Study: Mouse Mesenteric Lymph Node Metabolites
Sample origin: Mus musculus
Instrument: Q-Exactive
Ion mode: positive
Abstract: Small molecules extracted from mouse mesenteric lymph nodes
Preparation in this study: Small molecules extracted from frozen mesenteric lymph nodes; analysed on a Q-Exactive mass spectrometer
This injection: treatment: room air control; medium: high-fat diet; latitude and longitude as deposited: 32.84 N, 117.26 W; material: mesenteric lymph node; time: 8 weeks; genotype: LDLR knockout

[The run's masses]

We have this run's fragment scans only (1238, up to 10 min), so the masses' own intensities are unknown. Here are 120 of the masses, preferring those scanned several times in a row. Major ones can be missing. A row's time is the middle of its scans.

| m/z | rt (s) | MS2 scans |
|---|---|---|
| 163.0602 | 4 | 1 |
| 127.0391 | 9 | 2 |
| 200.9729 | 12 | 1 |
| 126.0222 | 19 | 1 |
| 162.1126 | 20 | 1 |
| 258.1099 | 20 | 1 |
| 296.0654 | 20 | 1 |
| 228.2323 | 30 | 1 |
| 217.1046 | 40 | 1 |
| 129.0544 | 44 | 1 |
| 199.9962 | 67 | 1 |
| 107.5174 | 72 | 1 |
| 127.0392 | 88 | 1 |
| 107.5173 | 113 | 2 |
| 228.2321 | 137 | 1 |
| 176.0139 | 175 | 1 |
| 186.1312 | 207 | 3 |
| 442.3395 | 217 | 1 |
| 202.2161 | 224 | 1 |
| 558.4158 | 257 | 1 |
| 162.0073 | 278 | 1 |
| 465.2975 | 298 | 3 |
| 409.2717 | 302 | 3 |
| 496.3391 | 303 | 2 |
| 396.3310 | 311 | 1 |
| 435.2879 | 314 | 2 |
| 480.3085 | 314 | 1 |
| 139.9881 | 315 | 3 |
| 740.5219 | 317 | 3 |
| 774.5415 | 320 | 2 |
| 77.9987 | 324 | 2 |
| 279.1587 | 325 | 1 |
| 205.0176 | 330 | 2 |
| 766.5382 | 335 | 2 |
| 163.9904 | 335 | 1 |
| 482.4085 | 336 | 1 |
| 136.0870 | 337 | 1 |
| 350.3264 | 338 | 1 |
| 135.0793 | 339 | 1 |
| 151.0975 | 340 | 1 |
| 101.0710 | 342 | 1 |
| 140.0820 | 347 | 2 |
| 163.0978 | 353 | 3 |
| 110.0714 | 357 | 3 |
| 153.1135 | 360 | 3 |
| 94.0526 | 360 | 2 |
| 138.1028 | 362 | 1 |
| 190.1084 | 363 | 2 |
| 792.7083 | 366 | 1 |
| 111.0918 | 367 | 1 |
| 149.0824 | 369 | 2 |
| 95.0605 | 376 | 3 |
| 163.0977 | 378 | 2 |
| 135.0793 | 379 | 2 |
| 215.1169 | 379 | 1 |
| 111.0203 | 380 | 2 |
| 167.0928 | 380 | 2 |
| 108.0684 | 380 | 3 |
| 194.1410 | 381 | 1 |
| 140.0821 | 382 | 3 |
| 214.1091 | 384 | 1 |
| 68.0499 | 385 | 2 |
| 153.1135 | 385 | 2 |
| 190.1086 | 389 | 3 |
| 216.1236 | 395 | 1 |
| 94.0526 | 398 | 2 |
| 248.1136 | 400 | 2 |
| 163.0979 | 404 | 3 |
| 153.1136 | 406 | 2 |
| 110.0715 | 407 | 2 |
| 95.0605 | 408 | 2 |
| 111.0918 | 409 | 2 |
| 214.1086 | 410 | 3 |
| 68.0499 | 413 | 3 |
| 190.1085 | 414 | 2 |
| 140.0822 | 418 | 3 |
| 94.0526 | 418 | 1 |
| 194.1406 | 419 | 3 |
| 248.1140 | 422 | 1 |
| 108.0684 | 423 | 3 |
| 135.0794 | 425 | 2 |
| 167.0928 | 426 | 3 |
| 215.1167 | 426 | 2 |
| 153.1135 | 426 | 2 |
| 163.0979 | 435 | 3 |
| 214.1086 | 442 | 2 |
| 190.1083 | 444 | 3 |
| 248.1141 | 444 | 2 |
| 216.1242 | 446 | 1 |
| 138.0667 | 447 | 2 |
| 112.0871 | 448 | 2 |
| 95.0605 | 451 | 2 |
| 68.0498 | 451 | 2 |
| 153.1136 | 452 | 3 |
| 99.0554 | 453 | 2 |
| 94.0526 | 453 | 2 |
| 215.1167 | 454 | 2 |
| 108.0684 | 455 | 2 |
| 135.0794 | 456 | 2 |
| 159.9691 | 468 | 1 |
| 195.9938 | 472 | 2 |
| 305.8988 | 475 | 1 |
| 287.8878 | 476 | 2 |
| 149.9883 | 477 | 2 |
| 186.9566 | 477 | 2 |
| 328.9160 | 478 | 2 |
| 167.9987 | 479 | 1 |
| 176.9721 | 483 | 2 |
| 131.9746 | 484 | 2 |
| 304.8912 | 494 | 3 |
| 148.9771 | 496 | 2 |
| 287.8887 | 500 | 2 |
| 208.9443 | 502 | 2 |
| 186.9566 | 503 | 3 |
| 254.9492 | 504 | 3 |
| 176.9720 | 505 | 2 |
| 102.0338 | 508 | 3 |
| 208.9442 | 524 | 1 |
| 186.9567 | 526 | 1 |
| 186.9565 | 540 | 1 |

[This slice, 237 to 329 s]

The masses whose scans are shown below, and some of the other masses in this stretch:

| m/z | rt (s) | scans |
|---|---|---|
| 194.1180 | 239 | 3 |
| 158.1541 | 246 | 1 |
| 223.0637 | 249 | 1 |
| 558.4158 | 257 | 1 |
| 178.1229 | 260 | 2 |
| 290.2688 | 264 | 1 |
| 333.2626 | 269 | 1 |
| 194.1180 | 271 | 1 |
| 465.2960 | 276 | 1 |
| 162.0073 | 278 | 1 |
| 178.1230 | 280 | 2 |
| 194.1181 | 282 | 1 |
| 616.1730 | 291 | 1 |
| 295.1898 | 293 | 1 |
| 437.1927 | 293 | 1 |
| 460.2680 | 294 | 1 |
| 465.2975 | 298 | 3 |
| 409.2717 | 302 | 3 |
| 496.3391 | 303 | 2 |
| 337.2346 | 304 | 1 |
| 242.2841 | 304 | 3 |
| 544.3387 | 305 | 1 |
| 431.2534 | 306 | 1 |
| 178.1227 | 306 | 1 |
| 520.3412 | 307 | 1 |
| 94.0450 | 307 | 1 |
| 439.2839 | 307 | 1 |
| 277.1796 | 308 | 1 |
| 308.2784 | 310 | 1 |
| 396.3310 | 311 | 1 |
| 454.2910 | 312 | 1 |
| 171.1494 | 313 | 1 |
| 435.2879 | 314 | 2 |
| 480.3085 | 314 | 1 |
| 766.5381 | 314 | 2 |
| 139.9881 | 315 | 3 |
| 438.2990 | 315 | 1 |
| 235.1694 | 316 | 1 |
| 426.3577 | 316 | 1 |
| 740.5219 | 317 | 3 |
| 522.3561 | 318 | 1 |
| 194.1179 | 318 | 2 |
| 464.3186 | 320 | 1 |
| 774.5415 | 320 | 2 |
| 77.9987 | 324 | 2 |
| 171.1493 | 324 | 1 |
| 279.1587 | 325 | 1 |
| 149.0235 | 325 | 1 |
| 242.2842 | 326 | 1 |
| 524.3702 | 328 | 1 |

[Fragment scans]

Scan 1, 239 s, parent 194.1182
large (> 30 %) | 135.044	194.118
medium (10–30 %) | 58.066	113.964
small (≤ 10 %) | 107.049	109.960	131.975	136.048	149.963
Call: Composition C11H16NO2+; not identified further. Confidence 0.99.
Structure candidates for C11H16NO2 [M]+, most likely first:
- 15% (4-carboxyphenyl)methyl-trimethylazanium, C[N+](C)(C)Cc1ccc(C(=O)O)cc1
- 7% C[N+](C)(C)CC(=O)c1ccc(O)cc1 (in silico)
- 78% none of these
Fragment ions:
- 194.118 C11H16NO2+ precursor
- 135.044 C8H7O2+
- 107.049 C7H7O+
- 58.066 C3H8N+

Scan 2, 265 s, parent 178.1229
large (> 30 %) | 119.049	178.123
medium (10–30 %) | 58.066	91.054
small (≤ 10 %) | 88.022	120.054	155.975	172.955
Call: Composition C11H16NO+; not identified further. Confidence 1.00.
Structure candidates for C11H16NO [M]+, most likely first:
- 34% (3-formylphenyl)methyl-trimethylazanium, C[N+](C)(C)Cc1cccc(C=O)c1
- 27% (2-formylphenyl)methyl-trimethylazanium, C[N+](C)(C)Cc1ccccc1C=O
- 16% trimethyl(phenacyl)azanium, C[N+](C)(C)CC(=O)c1ccccc1
- 4% (4-formylphenyl)methyl-trimethylazanium, C[N+](C)(C)Cc1ccc(C=O)cc1
- 19% none of these
Fragment ions:
- 178.123 C11H16NO+ precursor
- 119.049 C8H7O+
- 91.054 C7H7+
- 58.066 C3H8N+

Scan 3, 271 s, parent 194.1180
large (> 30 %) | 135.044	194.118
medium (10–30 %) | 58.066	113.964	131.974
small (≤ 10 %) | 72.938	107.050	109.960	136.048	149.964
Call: Composition C11H16NO2+; not identified further. Confidence 0.92.
Structure candidates for C11H16NO2 [M]+, most likely first:
- 22% (4-carboxyphenyl)methyl-trimethylazanium, C[N+](C)(C)Cc1ccc(C(=O)O)cc1
- 6% (3-carboxyphenyl)methyl-trimethylazanium, C[N+](C)(C)Cc1cccc(C(=O)O)c1
- 72% none of these
Fragment ions:
- 194.118 C11H16NO2+ precursor
- 135.044 C8H7O2+
- 58.066 C3H8N+

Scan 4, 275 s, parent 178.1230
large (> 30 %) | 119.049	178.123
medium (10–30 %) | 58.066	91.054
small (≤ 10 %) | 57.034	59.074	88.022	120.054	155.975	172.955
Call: Composition C11H16NO+; not identified further. Confidence 1.00.
Structure candidates for C11H16NO [M]+, most likely first:
- 34% (3-formylphenyl)methyl-trimethylazanium, C[N+](C)(C)Cc1cccc(C=O)c1
- 27% (2-formylphenyl)methyl-trimethylazanium, C[N+](C)(C)Cc1ccccc1C=O
- 16% trimethyl(phenacyl)azanium, C[N+](C)(C)CC(=O)c1ccccc1
- 4% (4-formylphenyl)methyl-trimethylazanium, C[N+](C)(C)Cc1ccc(C=O)cc1
- 19% none of these
Fragment ions:
- 178.123 C11H16NO+ precursor
- 119.049 C8H7O+
- 91.054 C7H7+
- 58.066 C3H8N+
- 57.034 C3H5O+

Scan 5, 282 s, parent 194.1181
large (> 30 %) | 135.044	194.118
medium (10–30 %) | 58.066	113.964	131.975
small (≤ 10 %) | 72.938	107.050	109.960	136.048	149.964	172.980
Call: Composition C11H16NO2+; not identified further. Confidence 0.92.
Structure candidates for C11H16NO2 [M]+, most likely first:
- 22% (4-carboxyphenyl)methyl-trimethylazanium, C[N+](C)(C)Cc1ccc(C(=O)O)cc1
- 6% (3-carboxyphenyl)methyl-trimethylazanium, C[N+](C)(C)Cc1cccc(C(=O)O)c1
- 72% none of these
Fragment ions:
- 194.118 C11H16NO2+ precursor
- 135.044 C8H7O2+
- 107.050 C7H7O+
- 58.066 C3H8N+

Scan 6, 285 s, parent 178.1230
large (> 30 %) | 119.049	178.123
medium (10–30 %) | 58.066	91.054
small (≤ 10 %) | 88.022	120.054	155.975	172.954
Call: Composition C11H16NO+; not identified further. Confidence 1.00. Likely class: Benzene and substituted derivatives.
Structure candidates for C11H16NO [M]+, most likely first:
- 34% (3-formylphenyl)methyl-trimethylazanium, C[N+](C)(C)Cc1cccc(C=O)c1
- 27% (2-formylphenyl)methyl-trimethylazanium, C[N+](C)(C)Cc1ccccc1C=O
- 16% trimethyl(phenacyl)azanium, C[N+](C)(C)CC(=O)c1ccccc1
- 4% (4-formylphenyl)methyl-trimethylazanium, C[N+](C)(C)Cc1ccc(C=O)cc1
- 19% none of these
Fragment ions:
- 178.123 C11H16NO+ precursor
- 119.049 C8H7O+
- 91.054 C7H7+
- 58.066 C3H8N+

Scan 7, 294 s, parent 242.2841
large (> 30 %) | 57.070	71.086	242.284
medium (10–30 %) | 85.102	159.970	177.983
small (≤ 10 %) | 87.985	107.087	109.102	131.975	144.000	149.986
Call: Composition C16H36N+; not identified further. Confidence 1.00.
Fragment ions:
- 242.284 C16H36N+ precursor
- 85.102 C6H13+
- 71.086 C5H11+
- 57.070 C4H9+

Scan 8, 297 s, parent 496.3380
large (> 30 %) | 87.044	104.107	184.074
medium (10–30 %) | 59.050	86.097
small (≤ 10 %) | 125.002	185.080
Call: [M+H]+ of LPC 16:0, C24H50NO7P (rule-based lipid annotation). The spectrum gives chain length, not branching or attachment site.
Fragment ions:
- 184.074 C5H15NO4P+
- 104.107 C5H14NO+
- 87.044 C4H7O2+
- 86.097 C5H12N+
- 59.050 C3H7O+

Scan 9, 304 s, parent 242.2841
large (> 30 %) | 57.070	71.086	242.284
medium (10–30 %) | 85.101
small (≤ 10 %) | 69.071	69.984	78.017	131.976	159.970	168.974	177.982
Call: Composition C16H36N+; not identified further. Confidence 1.00. Likely class: Organonitrogen compounds.
Fragment ions:
- 242.284 C16H36N+ precursor
- 85.101 C6H13+
- 71.086 C5H11+
- 57.070 C4H9+

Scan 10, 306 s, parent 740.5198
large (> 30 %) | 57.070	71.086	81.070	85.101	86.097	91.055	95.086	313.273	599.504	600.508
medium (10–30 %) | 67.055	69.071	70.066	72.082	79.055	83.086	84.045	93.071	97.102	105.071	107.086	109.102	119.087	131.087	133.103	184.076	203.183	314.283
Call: Composition C41H75NO8P+; not identified further. Confidence 1.00.
Fragment ions:
- 599.504 C39H67O4+
- 313.273 C19H37O3+
- 184.076 C12H10NO+
- 131.087 C10H11+
- 109.102 C8H13+
- 107.086 C8H11+
- 105.071 C8H9+
- 97.102 C7H13+
- 95.086 C7H11+
- 93.071 C7H9+
- 91.055 C7H7+
- 86.097 C5H12N+
- 85.101 C6H13+
- 84.045 C4H6NO+
- 83.086 C6H11+
- 81.070 C6H9+
- 79.055 C6H7+
- 72.082 C4H10N+
- 71.086 C5H11+
- 70.066 C4H8N+
- 69.071 C5H9+
- 67.055 C5H7+
- 57.070 C4H9+

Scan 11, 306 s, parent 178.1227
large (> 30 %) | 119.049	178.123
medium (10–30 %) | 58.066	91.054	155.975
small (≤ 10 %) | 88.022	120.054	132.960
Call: Composition C11H16NO+; not identified further. Confidence 1.00.
Structure candidates for C11H16NO [M]+, most likely first:
- 34% (3-formylphenyl)methyl-trimethylazanium, C[N+](C)(C)Cc1cccc(C=O)c1
- 27% (2-formylphenyl)methyl-trimethylazanium, C[N+](C)(C)Cc1ccccc1C=O
- 16% trimethyl(phenacyl)azanium, C[N+](C)(C)CC(=O)c1ccccc1
- 4% (4-formylphenyl)methyl-trimethylazanium, C[N+](C)(C)Cc1ccc(C=O)cc1
- 19% none of these
Fragment ions:
- 178.123 C11H16NO+ precursor
- 119.049 C8H7O+
- 91.054 C7H7+
- 58.066 C3H8N+

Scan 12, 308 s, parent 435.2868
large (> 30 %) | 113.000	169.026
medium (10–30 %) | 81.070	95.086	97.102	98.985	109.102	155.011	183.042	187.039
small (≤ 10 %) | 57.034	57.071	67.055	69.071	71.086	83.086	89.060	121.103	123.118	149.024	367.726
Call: C22H44O6P+; most likely C22H43O6P as [M+H]+. No structure assigned. Confidence 0.95.
Structure candidates for C22H43O6P [M+H]+, most likely first:
- 15% CCCCCCCCC=CCCCCCCC=COCC(O)COP(=O)(O)OC (in silico)
- 85% none of these
Fragment ions:
- 183.042 C5H12O5P+
- 169.026 C4H10O5P+
- 155.011 C3H8O5P+
- 113.000 CH6O4P+
- 109.102 C8H13+
- 98.985 H4O4P+
- 97.102 C7H13+
- 95.086 C7H11+
- 83.086 C6H11+
- 81.070 C6H9+
- 71.086 C5H11+
- 69.071 C5H9+
- 67.055 C5H7+
- 57.071 C4H9+
- 57.034 C3H5O+

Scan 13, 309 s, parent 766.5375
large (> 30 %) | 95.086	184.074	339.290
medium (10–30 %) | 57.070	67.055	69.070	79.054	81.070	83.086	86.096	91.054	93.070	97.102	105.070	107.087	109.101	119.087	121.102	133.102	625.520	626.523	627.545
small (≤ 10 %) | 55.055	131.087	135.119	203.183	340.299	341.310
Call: Composition C43H77NO8P+; not identified further. Confidence 0.93.
Fragment ions:
- 625.520 C41H69O4+
- 340.299 C24H38N+
- 339.290 C21H39O3+
- 184.074 C5H15NO4P+
- 133.102 C10H13+
- 121.102 C9H13+
- 109.101 C8H13+
- 107.087 C8H11+
- 105.070 C8H9+
- 97.102 C7H13+
- 95.086 C7H11+
- 93.070 C7H9+
- 91.054 C7H7+
- 86.096 C5H12N+
- 83.086 C6H11+
- 81.070 C6H9+
- 79.054 C6H7+
- 69.070 C5H9+
- 67.055 C5H7+
- 57.070 C4H9+
- 55.055 C4H7+

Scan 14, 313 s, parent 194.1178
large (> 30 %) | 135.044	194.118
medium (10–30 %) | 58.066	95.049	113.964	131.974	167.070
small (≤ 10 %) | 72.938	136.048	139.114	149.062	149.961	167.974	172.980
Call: Composition C11H16NO2+; not identified further. Confidence 0.92.
Structure candidates for C11H16NO2 [M]+, most likely first:
- 22% (4-carboxyphenyl)methyl-trimethylazanium, C[N+](C)(C)Cc1ccc(C(=O)O)cc1
- 6% (3-carboxyphenyl)methyl-trimethylazanium, C[N+](C)(C)Cc1cccc(C(=O)O)c1
- 72% none of these
Fragment ions:
- 194.118 C11H16NO2+ precursor
- 135.044 C8H7O2+
- 95.049 C6H7O+
- 58.066 C3H8N+

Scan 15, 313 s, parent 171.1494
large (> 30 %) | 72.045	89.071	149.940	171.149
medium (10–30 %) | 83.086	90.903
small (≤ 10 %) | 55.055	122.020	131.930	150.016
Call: C9H19N2O+; most likely C9H18N2O as [M+H]+. No structure assigned. Confidence 0.94.
Fragment ions:
- 171.149 C9H19N2O+ precursor
- 89.071 C3H9N2O+
- 83.086 C6H11+
- 72.045 C3H6NO+
- 55.055 C4H7+

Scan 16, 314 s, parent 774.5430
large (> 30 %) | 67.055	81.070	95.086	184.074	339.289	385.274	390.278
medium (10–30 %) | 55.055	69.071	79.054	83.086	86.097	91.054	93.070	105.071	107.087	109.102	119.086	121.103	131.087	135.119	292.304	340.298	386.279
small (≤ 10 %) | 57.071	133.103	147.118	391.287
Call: Composition C45H77NO7P+; not identified further. Confidence 0.98. Likely class: Glycerophospholipids.
Fragment ions:
- 339.289 C21H39O3+
- 184.074 C5H15NO4P+
- 147.118 C11H15+
- 119.086 C9H11+
- 109.102 C8H13+
- 107.087 C8H11+
- 105.071 C8H9+
- 95.086 C7H11+
- 93.070 C7H9+
- 91.054 C7H7+
- 86.097 C5H12N+
- 83.086 C6H11+
- 81.070 C6H9+
- 79.054 C6H7+
- 69.071 C5H9+
- 67.055 C5H7+
- 57.071 C4H9+
- 55.055 C4H7+

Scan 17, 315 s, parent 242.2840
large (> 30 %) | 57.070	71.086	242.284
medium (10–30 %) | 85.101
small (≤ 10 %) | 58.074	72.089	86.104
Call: Composition C16H36N+; not identified further. Confidence 1.00. Likely class: Organonitrogen compounds.
Fragment ions:
- 242.284 C16H36N+ precursor
- 85.101 C6H13+
- 71.086 C5H11+
- 57.070 C4H9+

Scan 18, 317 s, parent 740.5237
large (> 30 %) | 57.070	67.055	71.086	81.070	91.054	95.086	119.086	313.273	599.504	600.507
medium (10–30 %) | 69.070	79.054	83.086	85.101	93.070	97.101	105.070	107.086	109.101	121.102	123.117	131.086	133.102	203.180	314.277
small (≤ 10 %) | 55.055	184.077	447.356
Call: Composition C41H75NO8P+; not identified further. Confidence 1.00. Likely class: Glycerophospholipids.
Fragment ions:
- 599.504 C39H67O4+
- 313.273 C19H37O3+
- 203.180 C15H23+
- 184.077 C12H10NO+
- 133.102 C10H13+
- 131.086 C10H11+
- 123.117 C9H15+
- 121.102 C9H13+
- 119.086 C9H11+
- 109.101 C8H13+
- 107.086 C8H11+
- 105.070 C8H9+
- 97.101 C7H13+
- 95.086 C7H11+
- 93.070 C7H9+
- 91.054 C7H7+
- 85.101 C6H13+
- 83.086 C6H11+
- 81.070 C6H9+
- 79.054 C6H7+
- 71.086 C5H11+
- 69.070 C5H9+
- 67.055 C5H7+
- 57.070 C4H9+
- 55.055 C4H7+

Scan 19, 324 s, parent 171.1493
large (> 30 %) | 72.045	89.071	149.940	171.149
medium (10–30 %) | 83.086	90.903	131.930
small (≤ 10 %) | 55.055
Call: C9H19N2O+; most likely C9H18N2O as [M+H]+. No structure assigned. Confidence 0.95.
Fragment ions:
- 171.149 C9H19N2O+ precursor
- 89.071 C3H9N2O+
- 83.086 C6H11+
- 72.045 C3H6NO+
- 55.055 C4H7+

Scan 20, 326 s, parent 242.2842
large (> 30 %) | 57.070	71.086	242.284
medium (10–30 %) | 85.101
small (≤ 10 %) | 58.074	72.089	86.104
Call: Composition C16H36N+; not identified further. Confidence 1.00.
Fragment ions:
- 242.284 C16H36N+ precursor
- 85.101 C6H13+
- 71.086 C5H11+
- 57.070 C4H9+

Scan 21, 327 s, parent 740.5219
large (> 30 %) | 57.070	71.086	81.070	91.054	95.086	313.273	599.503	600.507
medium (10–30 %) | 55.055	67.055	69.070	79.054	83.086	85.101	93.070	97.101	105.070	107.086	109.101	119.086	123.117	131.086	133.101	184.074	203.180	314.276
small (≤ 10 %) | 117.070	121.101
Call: Composition C41H75NO8P+; not identified further. Confidence 1.00.
Fragment ions:
- 599.503 C39H67O4+
- 313.273 C19H37O3+
- 203.180 C15H23+
- 184.074 C5H15NO4P+
- 133.101 C10H13+
- 131.086 C10H11+
- 123.117 C9H15+
- 121.101 C9H13+
- 119.086 C9H11+
- 117.070 C9H9+
- 109.101 C8H13+
- 107.086 C8H11+
- 105.070 C8H9+
- 97.101 C7H13+
- 95.086 C7H11+
- 93.070 C7H9+
- 91.054 C7H7+
- 85.101 C6H13+
- 83.086 C6H11+
- 81.070 C6H9+
- 79.054 C6H7+
- 71.086 C5H11+
- 69.070 C5H9+
- 67.055 C5H7+
- 57.070 C4H9+
- 55.055 C4H7+

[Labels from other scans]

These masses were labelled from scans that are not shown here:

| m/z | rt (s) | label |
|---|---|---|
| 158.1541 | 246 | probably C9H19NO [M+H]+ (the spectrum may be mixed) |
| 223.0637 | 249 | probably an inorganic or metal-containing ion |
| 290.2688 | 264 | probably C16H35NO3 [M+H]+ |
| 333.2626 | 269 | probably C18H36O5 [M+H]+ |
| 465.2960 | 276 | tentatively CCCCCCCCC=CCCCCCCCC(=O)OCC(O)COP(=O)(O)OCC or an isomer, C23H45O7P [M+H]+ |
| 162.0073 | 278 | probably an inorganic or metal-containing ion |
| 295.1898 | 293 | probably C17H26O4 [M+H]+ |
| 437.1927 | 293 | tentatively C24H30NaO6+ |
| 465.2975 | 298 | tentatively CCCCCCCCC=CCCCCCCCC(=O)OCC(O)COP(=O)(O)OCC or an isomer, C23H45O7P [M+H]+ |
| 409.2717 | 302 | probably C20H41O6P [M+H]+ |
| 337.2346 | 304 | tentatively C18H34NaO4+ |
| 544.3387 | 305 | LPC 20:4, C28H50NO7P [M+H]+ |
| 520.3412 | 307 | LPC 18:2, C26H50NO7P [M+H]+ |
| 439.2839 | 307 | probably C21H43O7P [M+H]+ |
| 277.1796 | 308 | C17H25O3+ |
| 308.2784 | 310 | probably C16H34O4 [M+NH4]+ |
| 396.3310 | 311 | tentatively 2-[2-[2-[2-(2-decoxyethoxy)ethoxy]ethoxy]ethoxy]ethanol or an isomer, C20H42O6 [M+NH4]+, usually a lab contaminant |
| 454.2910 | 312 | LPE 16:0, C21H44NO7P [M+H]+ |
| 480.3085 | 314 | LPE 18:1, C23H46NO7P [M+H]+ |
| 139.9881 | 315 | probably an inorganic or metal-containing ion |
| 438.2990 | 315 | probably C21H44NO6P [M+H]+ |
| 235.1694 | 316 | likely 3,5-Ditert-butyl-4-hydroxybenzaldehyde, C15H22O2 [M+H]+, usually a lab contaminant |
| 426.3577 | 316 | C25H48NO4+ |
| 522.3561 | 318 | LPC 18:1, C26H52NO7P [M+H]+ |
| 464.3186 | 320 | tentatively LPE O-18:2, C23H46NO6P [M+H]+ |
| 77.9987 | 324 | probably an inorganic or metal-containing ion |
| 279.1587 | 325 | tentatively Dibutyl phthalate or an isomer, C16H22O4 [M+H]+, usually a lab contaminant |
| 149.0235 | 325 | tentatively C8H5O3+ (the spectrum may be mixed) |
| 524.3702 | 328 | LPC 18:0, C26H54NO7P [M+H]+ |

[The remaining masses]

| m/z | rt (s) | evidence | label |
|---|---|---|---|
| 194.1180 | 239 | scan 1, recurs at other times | C11H16NO2+ (perhaps background, or a peak's tail) |
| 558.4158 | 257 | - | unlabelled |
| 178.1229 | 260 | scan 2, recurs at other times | C11H16NO+ (perhaps background, or a peak's tail) |
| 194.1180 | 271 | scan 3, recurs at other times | C11H16NO2+ (perhaps background, or a peak's tail) |
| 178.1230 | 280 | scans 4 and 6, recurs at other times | C11H16NO+ (perhaps background, or a peak's tail) |
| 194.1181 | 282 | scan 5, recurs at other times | C11H16NO2+ (perhaps background, or a peak's tail) |
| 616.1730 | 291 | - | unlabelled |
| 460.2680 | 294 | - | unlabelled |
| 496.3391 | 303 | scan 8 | LPC 16:0, C24H50NO7P [M+H]+ |
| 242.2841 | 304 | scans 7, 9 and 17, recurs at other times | C16H36N+ (perhaps background, or a peak's tail) |
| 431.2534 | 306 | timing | probably [M+Na]+ of the molecule that gives 409.2717 (C20H41O6P) |
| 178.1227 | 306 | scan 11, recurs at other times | C11H16NO+ (perhaps background, or a peak's tail) |
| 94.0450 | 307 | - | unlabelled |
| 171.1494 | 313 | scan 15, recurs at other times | probably C9H18N2O [M+H]+ (perhaps background, or a peak's tail) |
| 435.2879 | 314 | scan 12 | probably C22H43O6P [M+H]+ |
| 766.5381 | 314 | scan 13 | C43H77NO8P+ |
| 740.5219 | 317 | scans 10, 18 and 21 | C41H75NO8P+ |
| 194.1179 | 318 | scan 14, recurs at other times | C11H16NO2+ (perhaps background, or a peak's tail) |
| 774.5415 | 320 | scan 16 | C45H77NO7P+ |
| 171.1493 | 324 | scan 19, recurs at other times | probably C9H18N2O [M+H]+ (perhaps background, or a peak's tail) |
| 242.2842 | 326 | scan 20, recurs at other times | C16H36N+ (perhaps background, or a peak's tail) |

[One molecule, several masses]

- At 302 s, 2 masses probably come from one molecule, C20H41O6P: 409.2717 [M+H]+ and 431.2534 [M+Na]+.